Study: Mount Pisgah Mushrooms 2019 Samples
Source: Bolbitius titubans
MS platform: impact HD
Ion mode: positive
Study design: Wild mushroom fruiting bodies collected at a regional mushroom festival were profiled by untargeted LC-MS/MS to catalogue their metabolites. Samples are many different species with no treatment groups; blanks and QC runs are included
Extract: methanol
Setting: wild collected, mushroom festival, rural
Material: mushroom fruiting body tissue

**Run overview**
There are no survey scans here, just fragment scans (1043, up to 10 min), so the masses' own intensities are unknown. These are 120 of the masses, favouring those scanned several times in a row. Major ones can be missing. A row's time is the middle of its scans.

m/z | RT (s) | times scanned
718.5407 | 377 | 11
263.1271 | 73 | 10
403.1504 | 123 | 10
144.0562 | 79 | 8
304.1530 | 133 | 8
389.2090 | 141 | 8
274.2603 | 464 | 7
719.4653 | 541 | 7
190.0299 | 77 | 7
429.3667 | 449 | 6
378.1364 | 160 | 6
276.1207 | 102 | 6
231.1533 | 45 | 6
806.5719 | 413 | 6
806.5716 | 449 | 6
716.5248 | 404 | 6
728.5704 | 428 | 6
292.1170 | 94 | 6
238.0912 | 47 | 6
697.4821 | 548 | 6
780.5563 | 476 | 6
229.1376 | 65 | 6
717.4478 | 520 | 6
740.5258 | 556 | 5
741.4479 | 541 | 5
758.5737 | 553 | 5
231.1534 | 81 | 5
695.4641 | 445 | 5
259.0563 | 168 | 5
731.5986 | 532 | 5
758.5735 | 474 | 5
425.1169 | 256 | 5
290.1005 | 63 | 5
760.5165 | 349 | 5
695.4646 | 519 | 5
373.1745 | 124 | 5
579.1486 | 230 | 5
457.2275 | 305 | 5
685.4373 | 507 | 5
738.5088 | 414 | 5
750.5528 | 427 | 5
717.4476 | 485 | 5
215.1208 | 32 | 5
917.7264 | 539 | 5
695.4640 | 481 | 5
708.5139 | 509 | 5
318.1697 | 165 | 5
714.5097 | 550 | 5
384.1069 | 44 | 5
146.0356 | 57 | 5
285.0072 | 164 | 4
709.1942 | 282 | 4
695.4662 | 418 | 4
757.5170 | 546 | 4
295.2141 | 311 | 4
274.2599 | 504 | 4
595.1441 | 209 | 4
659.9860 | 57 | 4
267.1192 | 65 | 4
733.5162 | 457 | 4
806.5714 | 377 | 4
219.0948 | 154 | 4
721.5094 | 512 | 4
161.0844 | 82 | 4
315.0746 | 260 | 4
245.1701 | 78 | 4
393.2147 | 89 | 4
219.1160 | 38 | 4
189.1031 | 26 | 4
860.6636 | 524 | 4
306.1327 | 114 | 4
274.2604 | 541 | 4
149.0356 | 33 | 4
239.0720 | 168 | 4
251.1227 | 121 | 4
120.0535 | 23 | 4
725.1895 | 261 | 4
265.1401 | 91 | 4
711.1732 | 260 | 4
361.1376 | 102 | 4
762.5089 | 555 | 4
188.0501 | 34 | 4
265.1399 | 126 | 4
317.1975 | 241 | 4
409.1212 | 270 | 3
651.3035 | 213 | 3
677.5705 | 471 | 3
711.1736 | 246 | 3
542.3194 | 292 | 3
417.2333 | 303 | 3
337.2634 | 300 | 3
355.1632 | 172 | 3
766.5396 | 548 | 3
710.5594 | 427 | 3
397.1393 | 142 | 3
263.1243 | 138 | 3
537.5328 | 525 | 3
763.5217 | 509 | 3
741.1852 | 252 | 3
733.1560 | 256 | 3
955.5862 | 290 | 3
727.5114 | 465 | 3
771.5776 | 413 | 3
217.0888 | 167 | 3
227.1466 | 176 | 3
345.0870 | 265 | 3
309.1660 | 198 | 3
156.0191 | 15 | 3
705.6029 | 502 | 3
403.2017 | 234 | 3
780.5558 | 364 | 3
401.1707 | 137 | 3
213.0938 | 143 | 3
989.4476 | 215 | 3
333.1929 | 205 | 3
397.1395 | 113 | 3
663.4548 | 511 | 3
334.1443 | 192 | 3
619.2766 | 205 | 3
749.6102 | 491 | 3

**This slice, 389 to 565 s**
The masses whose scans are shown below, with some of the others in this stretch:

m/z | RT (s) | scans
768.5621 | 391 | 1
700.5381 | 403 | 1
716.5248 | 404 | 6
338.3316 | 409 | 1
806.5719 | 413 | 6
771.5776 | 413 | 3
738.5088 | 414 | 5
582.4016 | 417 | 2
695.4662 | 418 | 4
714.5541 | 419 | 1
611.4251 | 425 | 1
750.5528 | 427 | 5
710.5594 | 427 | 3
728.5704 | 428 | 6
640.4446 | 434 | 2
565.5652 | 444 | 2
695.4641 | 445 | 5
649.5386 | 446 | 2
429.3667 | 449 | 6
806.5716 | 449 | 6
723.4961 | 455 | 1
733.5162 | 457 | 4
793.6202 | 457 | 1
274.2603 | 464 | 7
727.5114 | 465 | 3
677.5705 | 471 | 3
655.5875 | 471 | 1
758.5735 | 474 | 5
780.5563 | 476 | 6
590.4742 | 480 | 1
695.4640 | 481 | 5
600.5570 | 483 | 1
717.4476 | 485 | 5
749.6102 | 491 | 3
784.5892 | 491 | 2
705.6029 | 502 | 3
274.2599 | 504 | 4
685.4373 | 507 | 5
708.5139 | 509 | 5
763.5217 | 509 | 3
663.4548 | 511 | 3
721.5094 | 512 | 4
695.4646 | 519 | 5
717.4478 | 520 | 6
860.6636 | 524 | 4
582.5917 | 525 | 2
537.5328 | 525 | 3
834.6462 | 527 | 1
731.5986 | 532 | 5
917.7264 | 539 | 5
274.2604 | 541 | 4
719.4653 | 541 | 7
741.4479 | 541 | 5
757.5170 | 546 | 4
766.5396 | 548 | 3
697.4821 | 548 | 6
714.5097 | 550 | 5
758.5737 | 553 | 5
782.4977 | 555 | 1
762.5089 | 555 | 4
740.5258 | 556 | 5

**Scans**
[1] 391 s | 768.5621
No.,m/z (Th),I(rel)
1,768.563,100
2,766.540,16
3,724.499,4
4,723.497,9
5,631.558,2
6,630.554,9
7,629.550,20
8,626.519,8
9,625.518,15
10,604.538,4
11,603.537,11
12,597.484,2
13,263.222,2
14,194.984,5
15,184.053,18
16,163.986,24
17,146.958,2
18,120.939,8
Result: Tentative composition C43H78NO10+. A better scan would help confirm this.

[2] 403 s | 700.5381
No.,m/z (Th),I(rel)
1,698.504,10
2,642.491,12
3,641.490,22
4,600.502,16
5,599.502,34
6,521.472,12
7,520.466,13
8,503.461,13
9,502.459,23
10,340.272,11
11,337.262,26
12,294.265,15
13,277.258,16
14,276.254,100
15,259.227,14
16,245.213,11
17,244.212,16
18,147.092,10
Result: Tentatively the lipid HexCer 33:2;O3 (C39H73NO9, [M+H]+).
Peaks:
- 245.213: C17H27N+•
- 259.227: C15H31O3+
- 276.254: C15H34NO3+
- 337.262: C20H35NO3+•
- 503.461: C37H59+
- 520.466: C37H60O+•
- 521.472: C37H61O+
- 600.502: C38H66NO4+
- 642.491: C36H68NO8+ loss of C3H6O

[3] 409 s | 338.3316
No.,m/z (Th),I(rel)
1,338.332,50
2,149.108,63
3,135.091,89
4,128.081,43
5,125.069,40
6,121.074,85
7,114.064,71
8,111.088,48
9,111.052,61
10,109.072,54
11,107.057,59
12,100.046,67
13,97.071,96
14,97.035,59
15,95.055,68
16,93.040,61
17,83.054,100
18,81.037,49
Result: Small ions: 135.091 C8H11N2+.

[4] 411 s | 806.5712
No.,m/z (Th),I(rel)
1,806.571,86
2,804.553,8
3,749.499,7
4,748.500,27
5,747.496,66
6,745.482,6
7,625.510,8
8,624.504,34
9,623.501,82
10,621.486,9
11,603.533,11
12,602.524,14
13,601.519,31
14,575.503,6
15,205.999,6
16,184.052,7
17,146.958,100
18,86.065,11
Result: Tentative composition C46H81NO8P+.
Peaks:
- 205.999: C9H5NO3P+
- 575.503: C37H67O4+
- 601.519: C39H69O4+
- 603.533: C39H71O4+
- 747.496: C43H72O8P+ loss of C3H9N
- 806.571: C46H81NO8P+ (precursor)

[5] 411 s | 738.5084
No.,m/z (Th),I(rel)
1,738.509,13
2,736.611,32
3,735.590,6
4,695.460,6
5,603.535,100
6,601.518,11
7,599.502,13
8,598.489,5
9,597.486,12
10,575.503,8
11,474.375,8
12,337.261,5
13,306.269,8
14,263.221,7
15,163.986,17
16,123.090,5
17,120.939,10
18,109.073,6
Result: Tentative composition C41H73NO8P+.
Peaks:
- 263.221: C14H31O4+
- 575.503: C37H67O4+ loss of C4H6NO4P
- 599.502: C39H67O4+ loss of C2H6NO4P
- 601.518: C39H69O4+ loss of C2H4NO4P
- 603.535: C39H71O4+ loss of C2H2NO4P
- 738.509: C41H73NO8P+ (precursor)

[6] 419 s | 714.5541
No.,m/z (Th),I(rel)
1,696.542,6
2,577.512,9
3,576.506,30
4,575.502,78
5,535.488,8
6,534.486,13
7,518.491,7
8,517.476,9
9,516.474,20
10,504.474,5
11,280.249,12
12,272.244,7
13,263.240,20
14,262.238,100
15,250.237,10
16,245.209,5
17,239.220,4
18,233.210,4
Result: Tentatively the lipid HexCer 34:2;O3 (C40H75NO9, [M+H]+).
Peaks:
- 233.210: C13H29O3+
- 262.238: C14H32NO3+
- 518.491: C34H64NO2+ loss of C6H12O7
- 534.486: C34H64NO3+ loss of C6H12O6
- 535.488: C38H63O+
- 575.502: C37H67O4+ loss of C3H9NO5
- 696.542: C40H74NO8+ loss of H2O

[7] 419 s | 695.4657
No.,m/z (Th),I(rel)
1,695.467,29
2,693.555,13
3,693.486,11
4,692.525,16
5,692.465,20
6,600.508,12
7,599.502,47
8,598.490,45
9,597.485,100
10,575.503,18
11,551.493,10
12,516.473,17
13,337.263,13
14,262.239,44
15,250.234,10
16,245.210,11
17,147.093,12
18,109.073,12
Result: Likely the lipid PA 34:2 (C37H69O8P, [M+Na]+). A better scan would help confirm this.
Peaks:
- 575.503: C35H68NaO4+ loss of C2HO4P
- 597.485: C37H66NaO4+ loss of H3PO4
- 599.502: C37H68NaO4+ loss of HO4P
- 695.467: C37H69NaO8P+ (precursor)

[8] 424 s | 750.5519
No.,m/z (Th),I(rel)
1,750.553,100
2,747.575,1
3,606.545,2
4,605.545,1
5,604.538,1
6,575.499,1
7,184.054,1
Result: Ion C41H77NNaO9+, likely [M+Na]+ of C41H77NO9; structure open. A better scan would help confirm this.
Peaks:
- 575.499: C35H68NaO4+ loss of C6H9NO5
- 605.545: C37H74NaO4+ loss of C4H3NO5
- 750.553: C41H77NNaO9+ (precursor)

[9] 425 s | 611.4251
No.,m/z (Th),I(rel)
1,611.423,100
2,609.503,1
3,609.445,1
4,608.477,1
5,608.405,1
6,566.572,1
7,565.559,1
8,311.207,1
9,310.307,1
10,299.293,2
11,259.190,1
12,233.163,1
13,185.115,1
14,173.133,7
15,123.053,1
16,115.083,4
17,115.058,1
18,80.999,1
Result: Small ions: 173.133 C13H17+.

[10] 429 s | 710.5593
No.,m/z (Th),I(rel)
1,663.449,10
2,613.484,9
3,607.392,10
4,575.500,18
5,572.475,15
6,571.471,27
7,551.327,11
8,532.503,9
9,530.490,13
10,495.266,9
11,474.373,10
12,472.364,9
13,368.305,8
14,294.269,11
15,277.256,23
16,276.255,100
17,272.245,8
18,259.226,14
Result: Tentative composition C41H76NO8+. A better scan would help confirm this.

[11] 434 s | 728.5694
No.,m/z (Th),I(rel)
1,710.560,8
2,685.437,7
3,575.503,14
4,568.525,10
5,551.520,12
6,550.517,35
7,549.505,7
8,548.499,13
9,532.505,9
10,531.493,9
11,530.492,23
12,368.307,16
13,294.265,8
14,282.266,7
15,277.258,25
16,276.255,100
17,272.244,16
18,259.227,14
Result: Appears at about the same time as scan 8, and together they fit one molecule, C41H77NO9, as [M+Na]+ there and [M+H]+ here. That would make the ion C41H78NO9+.

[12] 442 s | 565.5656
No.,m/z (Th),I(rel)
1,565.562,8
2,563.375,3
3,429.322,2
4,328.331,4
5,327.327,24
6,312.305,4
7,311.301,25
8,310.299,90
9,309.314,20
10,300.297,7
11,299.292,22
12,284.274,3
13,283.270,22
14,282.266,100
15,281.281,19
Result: Candidate ion formulas, none certain: C36H73N2O2+, score 0.09.

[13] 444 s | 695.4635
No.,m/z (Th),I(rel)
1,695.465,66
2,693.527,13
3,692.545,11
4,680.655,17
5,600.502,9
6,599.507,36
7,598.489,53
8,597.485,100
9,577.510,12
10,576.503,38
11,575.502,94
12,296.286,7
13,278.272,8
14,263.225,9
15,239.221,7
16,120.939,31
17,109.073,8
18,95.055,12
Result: Likely the lipid PA 34:2 (C37H69O8P, [M+Na]+).

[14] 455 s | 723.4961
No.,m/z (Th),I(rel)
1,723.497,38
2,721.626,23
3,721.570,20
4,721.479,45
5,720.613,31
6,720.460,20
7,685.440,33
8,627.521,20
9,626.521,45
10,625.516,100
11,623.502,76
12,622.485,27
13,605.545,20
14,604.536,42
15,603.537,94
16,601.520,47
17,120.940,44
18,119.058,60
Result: Ion C39H73NaO8P+, likely [M+Na]+ of C39H73O8P; structure open.

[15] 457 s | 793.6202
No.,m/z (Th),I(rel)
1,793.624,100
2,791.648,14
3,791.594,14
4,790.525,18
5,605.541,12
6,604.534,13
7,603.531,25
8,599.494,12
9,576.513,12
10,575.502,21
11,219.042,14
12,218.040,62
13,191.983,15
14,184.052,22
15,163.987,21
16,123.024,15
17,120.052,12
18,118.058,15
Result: No confident match or formula.

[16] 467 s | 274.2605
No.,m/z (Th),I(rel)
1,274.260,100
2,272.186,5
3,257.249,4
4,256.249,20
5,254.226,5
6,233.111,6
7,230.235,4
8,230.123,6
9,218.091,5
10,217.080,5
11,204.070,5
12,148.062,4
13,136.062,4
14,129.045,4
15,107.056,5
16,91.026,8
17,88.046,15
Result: Precursor loses H2O to 256.249.

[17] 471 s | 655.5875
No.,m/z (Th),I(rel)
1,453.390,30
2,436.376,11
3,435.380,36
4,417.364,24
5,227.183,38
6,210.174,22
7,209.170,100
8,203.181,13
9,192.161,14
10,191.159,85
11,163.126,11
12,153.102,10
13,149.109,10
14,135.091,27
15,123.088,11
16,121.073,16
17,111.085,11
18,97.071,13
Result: Small ions: 153.102 C8H13N2O+, 135.091 C8H11N2+.

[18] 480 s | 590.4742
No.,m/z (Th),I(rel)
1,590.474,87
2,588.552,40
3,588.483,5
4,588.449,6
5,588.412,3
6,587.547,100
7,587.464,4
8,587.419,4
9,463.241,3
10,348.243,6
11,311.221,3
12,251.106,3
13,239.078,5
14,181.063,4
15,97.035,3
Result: Tentative composition C34H65NNaO5+. Much of the strong signal is not assigned to this ion.

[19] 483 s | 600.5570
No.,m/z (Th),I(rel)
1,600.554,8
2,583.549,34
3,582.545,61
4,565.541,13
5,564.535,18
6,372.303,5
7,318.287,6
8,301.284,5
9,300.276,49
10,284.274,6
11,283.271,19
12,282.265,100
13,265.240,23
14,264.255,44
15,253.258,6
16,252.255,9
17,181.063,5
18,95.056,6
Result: Precursor loses H2O to 582.545, 2 H2O to 564.535.

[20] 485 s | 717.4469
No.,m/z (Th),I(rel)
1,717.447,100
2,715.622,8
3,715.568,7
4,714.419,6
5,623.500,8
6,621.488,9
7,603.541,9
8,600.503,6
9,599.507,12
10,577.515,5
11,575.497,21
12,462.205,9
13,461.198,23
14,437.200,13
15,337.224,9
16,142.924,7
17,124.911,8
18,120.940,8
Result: Tentative composition C39H67NaO8P+. A better scan would help confirm this.

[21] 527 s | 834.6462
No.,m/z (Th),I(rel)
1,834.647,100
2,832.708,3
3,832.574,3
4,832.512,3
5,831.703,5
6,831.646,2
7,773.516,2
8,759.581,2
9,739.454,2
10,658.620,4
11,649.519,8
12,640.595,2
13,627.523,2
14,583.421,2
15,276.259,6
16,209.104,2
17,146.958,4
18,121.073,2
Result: Tentative composition C47H89NNaO9+. This ion alone may not settle the call.

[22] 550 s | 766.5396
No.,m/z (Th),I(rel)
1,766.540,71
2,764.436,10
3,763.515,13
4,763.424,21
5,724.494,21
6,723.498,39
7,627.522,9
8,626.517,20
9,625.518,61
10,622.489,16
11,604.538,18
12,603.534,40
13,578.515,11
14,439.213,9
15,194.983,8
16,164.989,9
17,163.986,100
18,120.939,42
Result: Tentative composition C43H77NO8P+.

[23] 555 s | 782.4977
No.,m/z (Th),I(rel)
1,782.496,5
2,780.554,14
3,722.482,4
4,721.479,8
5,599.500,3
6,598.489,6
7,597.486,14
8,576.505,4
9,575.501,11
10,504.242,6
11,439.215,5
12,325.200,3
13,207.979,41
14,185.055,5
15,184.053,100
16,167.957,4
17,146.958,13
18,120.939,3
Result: Tentatively the lipid PS 36:5 (C42H72NO10P, [M+H]+).
Peaks:
- 575.501: C37H67O4+
- 721.479: C41H70O8P+ loss of CH3NO2
- 782.496: C42H73NO10P+ (precursor)

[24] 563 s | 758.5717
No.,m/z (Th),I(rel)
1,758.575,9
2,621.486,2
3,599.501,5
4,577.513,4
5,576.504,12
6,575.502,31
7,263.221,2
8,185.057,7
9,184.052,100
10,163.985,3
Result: Candidate ion formulas, none certain: C42H81NO8P+, score 0.74. If right, neutral C42H80NO8P, [M+H]+. Assuming C42H81NO8P+: fragments: 599.501 C39H67O4+, 575.502 C37H67O4+.

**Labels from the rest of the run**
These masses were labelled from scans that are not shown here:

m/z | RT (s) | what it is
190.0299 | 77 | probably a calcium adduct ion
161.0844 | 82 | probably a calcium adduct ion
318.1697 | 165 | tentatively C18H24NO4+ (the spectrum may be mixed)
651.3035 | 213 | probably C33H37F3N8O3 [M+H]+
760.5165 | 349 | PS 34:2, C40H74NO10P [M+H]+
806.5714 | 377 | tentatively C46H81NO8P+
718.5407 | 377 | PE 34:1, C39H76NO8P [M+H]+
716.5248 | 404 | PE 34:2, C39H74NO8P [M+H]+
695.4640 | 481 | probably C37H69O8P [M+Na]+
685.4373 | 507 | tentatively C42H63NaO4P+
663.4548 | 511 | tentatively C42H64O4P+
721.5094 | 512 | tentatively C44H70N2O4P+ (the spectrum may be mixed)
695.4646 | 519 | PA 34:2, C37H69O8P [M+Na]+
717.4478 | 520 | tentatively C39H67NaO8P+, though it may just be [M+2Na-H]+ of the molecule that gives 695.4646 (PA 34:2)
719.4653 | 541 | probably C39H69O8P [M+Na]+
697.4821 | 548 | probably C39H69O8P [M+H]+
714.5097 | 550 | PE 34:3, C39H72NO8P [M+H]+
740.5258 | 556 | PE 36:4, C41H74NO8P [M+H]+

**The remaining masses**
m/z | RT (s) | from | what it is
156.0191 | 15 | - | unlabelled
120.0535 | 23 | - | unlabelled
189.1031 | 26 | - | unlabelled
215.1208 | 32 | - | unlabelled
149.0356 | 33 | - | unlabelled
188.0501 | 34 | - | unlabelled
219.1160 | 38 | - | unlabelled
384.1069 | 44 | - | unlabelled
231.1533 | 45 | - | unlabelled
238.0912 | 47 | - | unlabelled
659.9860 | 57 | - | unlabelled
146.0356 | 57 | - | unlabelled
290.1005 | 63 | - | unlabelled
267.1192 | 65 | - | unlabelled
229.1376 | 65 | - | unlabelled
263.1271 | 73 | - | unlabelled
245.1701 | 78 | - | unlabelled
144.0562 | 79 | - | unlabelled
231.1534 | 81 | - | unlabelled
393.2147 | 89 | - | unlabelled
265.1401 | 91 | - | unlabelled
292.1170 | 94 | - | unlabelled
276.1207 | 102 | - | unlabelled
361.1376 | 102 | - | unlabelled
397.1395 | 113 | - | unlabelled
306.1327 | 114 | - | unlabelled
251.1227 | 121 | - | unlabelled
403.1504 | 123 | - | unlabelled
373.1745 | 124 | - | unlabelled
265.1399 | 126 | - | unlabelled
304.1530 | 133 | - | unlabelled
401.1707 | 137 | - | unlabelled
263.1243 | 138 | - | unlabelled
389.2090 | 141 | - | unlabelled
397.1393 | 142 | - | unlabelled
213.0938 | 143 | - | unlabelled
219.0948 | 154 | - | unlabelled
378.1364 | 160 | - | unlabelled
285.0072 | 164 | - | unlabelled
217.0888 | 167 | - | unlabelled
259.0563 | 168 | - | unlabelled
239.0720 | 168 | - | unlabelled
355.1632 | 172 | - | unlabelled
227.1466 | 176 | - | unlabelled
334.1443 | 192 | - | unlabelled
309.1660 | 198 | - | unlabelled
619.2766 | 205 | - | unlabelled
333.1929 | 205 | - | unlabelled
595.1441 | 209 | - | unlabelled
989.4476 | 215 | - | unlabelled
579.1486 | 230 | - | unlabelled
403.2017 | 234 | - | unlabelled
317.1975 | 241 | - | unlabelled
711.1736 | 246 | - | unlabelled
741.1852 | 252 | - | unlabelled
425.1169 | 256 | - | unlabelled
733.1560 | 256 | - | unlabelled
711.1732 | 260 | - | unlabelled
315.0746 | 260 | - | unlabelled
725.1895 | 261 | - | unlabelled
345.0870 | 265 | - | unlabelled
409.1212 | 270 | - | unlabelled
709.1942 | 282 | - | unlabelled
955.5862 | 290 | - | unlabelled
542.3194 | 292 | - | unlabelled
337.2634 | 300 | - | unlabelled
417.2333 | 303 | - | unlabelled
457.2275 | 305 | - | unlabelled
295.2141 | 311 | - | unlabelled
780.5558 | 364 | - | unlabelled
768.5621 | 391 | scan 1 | tentatively C43H78NO10+
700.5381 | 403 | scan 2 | tentatively HexCer 33:2;O3, C39H73NO9 [M+H]+
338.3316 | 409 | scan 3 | unlabelled
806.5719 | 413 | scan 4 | tentatively C46H81NO8P+
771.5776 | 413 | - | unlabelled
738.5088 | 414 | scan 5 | tentatively C41H73NO8P+
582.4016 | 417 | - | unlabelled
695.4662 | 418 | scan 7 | likely PA 34:2, C37H69O8P [M+Na]+
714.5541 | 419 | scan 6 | tentatively HexCer 34:2;O3, C40H75NO9 [M+H]+
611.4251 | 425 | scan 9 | unlabelled
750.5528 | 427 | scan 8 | probably C41H77NO9 [M+Na]+
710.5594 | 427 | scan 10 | tentatively C41H76NO8+
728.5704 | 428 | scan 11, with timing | probably [M+H]+ of the molecule that gives 750.5528 (C41H77NO9)
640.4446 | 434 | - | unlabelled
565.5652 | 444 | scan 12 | unlabelled
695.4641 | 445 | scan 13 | likely PA 34:2, C37H69O8P [M+Na]+
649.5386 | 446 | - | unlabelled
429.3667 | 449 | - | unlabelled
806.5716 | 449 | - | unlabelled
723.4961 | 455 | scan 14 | probably C39H73O8P [M+Na]+
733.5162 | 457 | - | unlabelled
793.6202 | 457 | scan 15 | unlabelled
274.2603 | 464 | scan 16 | unlabelled
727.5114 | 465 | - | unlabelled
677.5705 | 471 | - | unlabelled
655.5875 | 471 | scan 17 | unlabelled
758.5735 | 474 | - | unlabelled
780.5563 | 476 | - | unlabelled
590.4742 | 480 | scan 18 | tentatively C34H65NNaO5+ (the spectrum may be mixed)
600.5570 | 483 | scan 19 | unlabelled
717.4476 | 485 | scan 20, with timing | tentatively C39H67NaO8P+, though it may just be [M+2Na-H]+ of the molecule that gives 695.4640 (C37H69O8P)
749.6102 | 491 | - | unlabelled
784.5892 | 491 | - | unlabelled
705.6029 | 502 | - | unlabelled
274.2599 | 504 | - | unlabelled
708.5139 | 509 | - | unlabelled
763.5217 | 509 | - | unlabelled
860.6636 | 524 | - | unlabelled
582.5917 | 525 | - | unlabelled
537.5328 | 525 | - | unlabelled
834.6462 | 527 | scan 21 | tentatively C47H89NNaO9+
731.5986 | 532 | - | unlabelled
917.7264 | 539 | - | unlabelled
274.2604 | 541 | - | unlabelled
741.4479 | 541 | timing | probably [M+2Na-H]+ of the molecule that gives 719.4653 (C39H69O8P)
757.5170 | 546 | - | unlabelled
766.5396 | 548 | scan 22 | tentatively C43H77NO8P+
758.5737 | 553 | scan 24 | unlabelled
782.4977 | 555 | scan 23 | tentatively PS 36:5, C42H72NO10P [M+H]+
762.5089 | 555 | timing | probably [M+Na]+ of the molecule that gives 740.5258 (PE 36:4)

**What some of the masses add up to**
- At 427 s, 2 masses probably come from one molecule, C41H77NO9: 750.5528 [M+Na]+ and 728.5704 [M+H]+.
- At 541 s, 2 masses probably come from one molecule, C39H69O8P: 719.4653 [M+Na]+ and 741.4479 [M+2Na-H]+.
- At 556 s, 2 masses probably come from one molecule, PE 36:4 (C41H74NO8P): 740.5258 [M+H]+ and 762.5089 [M+Na]+.